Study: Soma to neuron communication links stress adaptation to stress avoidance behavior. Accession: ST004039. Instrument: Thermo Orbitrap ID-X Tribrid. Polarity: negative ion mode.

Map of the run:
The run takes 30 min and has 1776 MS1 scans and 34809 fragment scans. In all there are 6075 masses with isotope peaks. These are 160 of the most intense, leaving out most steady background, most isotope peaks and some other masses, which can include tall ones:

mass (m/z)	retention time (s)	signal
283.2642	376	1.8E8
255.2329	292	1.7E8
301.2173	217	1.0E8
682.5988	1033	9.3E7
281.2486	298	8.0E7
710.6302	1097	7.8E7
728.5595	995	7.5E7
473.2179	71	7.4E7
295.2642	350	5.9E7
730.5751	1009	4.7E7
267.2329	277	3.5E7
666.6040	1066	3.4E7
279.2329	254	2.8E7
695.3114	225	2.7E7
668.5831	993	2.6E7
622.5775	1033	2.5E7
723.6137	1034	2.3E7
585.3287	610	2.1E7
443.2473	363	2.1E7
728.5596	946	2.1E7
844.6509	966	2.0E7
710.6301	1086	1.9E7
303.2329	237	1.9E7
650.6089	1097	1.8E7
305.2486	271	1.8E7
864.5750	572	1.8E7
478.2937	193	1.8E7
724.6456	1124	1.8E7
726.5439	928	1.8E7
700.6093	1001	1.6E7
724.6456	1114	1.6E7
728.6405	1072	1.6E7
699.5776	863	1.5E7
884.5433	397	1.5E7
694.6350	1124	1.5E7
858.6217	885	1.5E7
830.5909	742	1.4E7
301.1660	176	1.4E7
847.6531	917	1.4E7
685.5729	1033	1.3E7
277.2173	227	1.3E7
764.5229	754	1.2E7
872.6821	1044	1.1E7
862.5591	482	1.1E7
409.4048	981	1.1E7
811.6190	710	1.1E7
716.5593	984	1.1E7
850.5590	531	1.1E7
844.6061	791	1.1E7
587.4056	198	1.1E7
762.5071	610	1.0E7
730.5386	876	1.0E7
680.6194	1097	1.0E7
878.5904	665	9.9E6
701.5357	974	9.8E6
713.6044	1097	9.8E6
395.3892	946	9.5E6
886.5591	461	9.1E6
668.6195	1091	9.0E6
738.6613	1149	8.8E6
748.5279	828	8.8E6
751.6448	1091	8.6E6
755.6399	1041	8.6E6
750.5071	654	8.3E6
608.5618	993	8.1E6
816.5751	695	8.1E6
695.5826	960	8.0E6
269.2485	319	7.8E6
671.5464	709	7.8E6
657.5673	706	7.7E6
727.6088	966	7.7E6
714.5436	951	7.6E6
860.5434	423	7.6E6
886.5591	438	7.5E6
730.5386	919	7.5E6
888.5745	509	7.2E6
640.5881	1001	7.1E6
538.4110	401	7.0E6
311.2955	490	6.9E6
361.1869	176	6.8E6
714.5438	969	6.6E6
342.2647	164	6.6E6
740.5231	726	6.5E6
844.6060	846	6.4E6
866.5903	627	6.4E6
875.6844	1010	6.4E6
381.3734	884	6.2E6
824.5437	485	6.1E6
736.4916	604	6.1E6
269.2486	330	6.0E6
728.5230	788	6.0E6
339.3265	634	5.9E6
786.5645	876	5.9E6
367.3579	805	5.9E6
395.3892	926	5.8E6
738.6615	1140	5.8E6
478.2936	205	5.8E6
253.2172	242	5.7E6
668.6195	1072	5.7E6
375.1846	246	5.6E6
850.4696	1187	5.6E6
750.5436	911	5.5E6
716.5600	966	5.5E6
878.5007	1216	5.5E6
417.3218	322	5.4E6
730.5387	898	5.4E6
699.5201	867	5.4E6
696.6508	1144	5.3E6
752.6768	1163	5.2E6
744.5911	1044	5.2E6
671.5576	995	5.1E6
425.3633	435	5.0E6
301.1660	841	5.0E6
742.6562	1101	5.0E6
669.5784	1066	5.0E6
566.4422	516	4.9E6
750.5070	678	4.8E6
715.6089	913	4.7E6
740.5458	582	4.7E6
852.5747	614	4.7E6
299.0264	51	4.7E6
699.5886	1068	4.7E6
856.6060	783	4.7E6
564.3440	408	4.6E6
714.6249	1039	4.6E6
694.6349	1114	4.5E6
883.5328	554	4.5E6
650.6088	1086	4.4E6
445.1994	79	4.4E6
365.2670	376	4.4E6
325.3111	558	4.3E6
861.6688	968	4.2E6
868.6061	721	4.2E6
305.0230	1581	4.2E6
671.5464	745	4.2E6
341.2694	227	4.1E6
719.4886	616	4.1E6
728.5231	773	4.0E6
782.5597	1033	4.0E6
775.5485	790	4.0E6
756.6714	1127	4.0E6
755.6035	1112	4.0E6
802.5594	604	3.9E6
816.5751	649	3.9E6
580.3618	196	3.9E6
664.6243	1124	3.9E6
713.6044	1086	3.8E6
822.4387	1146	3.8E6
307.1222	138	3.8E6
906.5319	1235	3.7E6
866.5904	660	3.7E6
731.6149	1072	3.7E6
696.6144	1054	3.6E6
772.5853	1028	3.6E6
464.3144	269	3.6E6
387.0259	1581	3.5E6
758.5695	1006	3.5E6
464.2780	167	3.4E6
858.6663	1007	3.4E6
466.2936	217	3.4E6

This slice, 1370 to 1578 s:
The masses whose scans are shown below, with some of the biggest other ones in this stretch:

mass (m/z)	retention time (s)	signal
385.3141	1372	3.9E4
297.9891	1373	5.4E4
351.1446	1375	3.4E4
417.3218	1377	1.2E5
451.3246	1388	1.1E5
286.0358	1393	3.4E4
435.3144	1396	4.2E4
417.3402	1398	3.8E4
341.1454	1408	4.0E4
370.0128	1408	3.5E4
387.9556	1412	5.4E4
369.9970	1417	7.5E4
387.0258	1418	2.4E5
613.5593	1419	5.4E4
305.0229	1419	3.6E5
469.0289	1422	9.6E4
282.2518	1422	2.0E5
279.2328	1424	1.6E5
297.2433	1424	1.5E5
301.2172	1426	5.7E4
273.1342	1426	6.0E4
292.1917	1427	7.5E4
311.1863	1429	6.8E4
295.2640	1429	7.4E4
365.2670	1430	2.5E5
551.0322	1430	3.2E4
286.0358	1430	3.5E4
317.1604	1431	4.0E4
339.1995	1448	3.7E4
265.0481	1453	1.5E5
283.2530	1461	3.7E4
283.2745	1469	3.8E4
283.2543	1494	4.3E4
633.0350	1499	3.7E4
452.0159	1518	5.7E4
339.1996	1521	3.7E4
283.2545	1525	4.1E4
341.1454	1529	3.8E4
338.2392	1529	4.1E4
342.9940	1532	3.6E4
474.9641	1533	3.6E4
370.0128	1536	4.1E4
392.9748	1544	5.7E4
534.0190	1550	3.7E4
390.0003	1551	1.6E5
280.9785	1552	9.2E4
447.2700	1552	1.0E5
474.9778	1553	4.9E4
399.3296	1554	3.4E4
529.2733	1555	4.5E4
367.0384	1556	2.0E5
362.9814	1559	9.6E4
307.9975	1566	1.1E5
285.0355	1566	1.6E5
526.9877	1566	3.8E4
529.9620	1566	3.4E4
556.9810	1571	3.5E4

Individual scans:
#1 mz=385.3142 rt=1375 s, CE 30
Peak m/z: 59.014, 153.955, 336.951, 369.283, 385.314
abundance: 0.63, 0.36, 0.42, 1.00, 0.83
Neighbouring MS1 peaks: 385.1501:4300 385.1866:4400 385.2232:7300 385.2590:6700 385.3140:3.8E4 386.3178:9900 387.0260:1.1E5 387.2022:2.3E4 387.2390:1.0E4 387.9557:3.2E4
Best ion formula, uncertain: C23H45O2S-.
Peaks:
59.014 C2H3O2-
369.283 C22H41O2S- (CH4 lost)
385.314 C23H45O2S- (precursor)

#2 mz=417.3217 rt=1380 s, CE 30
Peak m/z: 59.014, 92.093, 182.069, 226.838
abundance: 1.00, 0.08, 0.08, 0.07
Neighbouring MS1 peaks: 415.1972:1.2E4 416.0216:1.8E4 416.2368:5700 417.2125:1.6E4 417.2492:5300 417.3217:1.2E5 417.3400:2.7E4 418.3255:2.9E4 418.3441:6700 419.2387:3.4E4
The ion is C23H45O6-.
Peaks:
59.014 C2H3O2-

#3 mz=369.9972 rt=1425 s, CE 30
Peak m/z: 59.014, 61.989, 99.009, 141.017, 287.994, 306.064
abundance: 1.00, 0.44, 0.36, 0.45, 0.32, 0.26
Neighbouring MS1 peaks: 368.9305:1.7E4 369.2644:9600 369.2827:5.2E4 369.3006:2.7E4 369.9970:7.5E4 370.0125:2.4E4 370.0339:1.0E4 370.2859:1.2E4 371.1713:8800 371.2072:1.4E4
Probably not a sample metabolite as such: magnesium adduct ion, MgC16H9NO6Cl-. The spectrum may be mixed.

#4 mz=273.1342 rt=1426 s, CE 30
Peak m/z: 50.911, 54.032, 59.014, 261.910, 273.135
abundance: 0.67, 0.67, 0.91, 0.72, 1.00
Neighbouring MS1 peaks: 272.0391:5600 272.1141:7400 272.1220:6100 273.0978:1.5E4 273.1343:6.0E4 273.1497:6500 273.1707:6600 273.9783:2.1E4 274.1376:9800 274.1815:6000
The ion is C13H21O6-. A better scan would help confirm this.

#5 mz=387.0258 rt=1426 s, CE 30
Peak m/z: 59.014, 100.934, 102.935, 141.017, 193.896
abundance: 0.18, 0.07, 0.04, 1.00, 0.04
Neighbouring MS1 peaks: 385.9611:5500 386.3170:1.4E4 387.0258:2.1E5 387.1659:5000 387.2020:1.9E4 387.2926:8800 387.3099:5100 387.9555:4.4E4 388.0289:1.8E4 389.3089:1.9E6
Probably not a sample metabolite as such: salt cluster ion, C10H15O10Na4-.

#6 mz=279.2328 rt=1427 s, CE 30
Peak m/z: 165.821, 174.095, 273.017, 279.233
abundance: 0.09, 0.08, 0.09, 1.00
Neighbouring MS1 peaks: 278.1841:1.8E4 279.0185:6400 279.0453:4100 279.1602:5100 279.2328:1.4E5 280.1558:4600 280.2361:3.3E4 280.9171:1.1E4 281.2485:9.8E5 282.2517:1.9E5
The ion is C18H31O2-. A better scan would help confirm this.

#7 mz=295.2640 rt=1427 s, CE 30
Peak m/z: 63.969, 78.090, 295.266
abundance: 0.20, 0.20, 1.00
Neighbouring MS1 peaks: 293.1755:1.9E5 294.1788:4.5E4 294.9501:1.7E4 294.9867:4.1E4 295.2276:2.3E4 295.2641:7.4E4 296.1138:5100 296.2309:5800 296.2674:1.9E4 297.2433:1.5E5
Best ion formula, uncertain: C19H35O2-. A better scan would help confirm this. The spectrum may be mixed.

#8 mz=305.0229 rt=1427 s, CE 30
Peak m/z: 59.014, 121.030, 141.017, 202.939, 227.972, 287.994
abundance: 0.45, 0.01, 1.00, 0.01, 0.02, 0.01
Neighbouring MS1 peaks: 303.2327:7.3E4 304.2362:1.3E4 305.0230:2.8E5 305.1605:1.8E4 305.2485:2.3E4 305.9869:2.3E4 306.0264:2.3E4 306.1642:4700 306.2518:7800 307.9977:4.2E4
Probably not a sample metabolite as such: salt cluster ion, C8H12O8Na3-.

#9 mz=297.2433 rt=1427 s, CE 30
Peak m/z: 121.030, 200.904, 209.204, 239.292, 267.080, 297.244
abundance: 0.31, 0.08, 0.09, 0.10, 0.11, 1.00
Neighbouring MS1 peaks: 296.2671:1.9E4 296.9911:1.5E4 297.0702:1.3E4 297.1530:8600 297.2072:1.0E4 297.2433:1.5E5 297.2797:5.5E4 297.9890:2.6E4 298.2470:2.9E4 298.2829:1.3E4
Best ion formula, uncertain: C18H33O3-. The spectrum may be mixed.

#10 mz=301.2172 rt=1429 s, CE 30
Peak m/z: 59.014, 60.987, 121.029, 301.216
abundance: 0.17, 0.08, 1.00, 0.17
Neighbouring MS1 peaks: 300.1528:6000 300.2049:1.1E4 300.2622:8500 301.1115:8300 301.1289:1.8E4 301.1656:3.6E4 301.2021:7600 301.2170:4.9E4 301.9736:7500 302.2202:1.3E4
Likely formula C20H30O2 ([M-H]-, ion C20H29O2-). The spectrum may be mixed.
Peaks:
59.014 C2H3O2-
121.029 C7H5O2-
301.216 C20H29O2- (precursor)

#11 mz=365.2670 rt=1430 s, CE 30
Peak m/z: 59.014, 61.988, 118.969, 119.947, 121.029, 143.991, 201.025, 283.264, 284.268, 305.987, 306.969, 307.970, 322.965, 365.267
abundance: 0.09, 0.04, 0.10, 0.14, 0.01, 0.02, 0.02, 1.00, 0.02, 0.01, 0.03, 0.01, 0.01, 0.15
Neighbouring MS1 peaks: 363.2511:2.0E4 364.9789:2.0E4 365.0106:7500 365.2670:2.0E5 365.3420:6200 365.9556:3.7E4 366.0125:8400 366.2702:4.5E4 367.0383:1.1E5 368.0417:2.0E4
Best ion formula, uncertain: C20H38NaO4-. This ion alone may not settle the call.
Peaks:
59.014 C2H3O2-
283.264 C18H35O2- (C2H3NaO2 lost)
365.267 C20H38NaO4- (precursor)

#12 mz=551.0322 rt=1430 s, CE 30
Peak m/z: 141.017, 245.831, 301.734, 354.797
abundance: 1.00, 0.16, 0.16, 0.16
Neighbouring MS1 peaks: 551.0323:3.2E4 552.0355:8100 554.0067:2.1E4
Probably not a sample metabolite as such: salt cluster ion, C14H21O14Na6-. A better scan would help confirm this.

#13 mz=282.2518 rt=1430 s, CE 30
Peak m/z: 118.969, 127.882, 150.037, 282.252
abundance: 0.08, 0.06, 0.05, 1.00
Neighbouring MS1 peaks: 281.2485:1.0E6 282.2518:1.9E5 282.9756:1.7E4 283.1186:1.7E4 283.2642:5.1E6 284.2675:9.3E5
Best ion formula, uncertain: C18H33O2-. The selected precursor is its M+1 isotope peak.

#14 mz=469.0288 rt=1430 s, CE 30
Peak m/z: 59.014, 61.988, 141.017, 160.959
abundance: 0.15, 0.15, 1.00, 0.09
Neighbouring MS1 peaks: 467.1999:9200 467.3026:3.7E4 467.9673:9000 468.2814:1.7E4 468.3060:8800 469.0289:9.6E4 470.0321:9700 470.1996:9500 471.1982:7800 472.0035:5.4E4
Probably not a sample metabolite as such: salt cluster ion, C12H18O12Na5-.

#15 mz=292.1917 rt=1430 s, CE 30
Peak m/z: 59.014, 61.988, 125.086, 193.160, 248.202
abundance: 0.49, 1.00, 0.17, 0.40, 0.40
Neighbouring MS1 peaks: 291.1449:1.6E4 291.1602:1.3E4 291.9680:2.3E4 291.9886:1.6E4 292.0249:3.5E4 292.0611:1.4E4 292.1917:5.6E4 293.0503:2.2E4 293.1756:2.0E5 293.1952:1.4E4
Best ion formula, uncertain: C17H26NO3-. This ion alone may not settle the call. The spectrum may be mixed.
Peaks:
59.014 C2H3O2-
193.160 C13H21O- (C4H5NO2 lost)
248.202 C16H26NO- (CO2 lost)

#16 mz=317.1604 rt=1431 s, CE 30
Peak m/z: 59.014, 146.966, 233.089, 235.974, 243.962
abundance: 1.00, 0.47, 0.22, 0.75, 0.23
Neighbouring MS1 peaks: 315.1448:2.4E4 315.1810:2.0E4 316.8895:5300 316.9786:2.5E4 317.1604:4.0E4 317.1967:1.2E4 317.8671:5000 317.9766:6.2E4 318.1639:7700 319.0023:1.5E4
Best ion formula, uncertain: C15H25O7-. A better scan would help confirm this. Much of the strong signal is not assigned to this ion. The spectrum may be mixed.

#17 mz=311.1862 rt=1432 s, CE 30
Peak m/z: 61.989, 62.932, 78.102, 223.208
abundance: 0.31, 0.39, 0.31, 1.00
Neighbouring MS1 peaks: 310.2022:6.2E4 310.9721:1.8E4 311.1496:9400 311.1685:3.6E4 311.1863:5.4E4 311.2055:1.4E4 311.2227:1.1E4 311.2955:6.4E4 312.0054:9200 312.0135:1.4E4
Best ion formula, uncertain: C17H27O5-. A better scan would help confirm this. The spectrum may be mixed.

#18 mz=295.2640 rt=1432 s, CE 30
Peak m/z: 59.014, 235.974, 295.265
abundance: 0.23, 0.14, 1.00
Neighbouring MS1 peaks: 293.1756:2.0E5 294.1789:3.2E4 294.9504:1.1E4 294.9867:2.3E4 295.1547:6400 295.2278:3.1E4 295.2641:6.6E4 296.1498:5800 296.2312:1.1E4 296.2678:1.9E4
Best ion formula, uncertain: C19H35O2-. A better scan would help confirm this. The spectrum may be mixed.
Peaks:
59.014 C2H3O2-
295.265 C19H35O2- (precursor)

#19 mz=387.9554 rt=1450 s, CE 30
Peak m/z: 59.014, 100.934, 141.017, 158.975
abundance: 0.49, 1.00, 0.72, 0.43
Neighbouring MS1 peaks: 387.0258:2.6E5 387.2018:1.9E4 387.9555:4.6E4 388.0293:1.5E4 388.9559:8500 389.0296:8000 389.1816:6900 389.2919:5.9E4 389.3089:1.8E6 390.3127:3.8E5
Reads as inorganic or metal-containing ion. A better scan would help confirm this. The spectrum may be mixed.

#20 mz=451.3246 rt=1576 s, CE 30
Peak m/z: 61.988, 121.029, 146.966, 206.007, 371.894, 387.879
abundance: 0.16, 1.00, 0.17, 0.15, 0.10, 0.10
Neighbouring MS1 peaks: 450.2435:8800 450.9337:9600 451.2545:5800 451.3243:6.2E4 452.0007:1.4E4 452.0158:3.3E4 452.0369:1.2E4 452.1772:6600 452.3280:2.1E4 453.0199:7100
Candidate ion formulas, none certain: C27H47O3S-, score 0.13. The spectrum may be mixed.

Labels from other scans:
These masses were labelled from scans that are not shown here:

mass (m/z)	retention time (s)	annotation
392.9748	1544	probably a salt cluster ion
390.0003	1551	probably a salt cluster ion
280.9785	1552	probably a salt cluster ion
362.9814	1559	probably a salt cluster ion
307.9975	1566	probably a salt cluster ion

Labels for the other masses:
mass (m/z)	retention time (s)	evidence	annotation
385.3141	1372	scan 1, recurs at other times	tentatively C23H45O2S- (perhaps background, or a peak's tail)
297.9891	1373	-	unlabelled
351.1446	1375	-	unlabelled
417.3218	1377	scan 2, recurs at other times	C23H45O6- (perhaps background, or a peak's tail)
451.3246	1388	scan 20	unlabelled
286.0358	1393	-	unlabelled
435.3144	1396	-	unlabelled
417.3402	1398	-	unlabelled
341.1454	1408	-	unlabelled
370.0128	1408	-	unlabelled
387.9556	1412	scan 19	probably an inorganic or metal-containing ion
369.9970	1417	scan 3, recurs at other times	probably a magnesium adduct ion (perhaps background, or a peak's tail)
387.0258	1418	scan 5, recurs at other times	probably a salt cluster ion (perhaps background, or a peak's tail)
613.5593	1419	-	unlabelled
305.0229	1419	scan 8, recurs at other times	probably a salt cluster ion (perhaps background, or a peak's tail)
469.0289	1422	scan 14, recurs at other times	probably a salt cluster ion (perhaps background, or a peak's tail)
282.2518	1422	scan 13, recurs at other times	perhaps an isotope peak of C18H33O2- (perhaps background, or a peak's tail)
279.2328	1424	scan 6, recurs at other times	probably C18H31O2- (perhaps background, or a peak's tail)
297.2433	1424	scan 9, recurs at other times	tentatively C18H33O3- (the spectrum may be mixed) (perhaps background, or a peak's tail)
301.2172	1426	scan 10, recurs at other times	probably C20H30O2 [M-H]- (the spectrum may be mixed) (perhaps background, or a peak's tail)
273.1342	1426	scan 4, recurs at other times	probably C13H21O6- (perhaps background, or a peak's tail)
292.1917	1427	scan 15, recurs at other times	tentatively C17H26NO3- (the spectrum may be mixed) (perhaps background, or a peak's tail)
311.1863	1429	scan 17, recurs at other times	tentatively C17H27O5- (the spectrum may be mixed) (perhaps background, or a peak's tail)
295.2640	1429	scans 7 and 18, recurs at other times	tentatively C19H35O2- (the spectrum may be mixed) (perhaps background, or a peak's tail)
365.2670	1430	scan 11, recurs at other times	tentatively C20H38NaO4- (perhaps background, or a peak's tail)
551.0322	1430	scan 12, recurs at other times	probably a salt cluster ion (perhaps background, or a peak's tail)
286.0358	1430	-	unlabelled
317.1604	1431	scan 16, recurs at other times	tentatively C15H25O7- (the spectrum may be mixed) (perhaps background, or a peak's tail)
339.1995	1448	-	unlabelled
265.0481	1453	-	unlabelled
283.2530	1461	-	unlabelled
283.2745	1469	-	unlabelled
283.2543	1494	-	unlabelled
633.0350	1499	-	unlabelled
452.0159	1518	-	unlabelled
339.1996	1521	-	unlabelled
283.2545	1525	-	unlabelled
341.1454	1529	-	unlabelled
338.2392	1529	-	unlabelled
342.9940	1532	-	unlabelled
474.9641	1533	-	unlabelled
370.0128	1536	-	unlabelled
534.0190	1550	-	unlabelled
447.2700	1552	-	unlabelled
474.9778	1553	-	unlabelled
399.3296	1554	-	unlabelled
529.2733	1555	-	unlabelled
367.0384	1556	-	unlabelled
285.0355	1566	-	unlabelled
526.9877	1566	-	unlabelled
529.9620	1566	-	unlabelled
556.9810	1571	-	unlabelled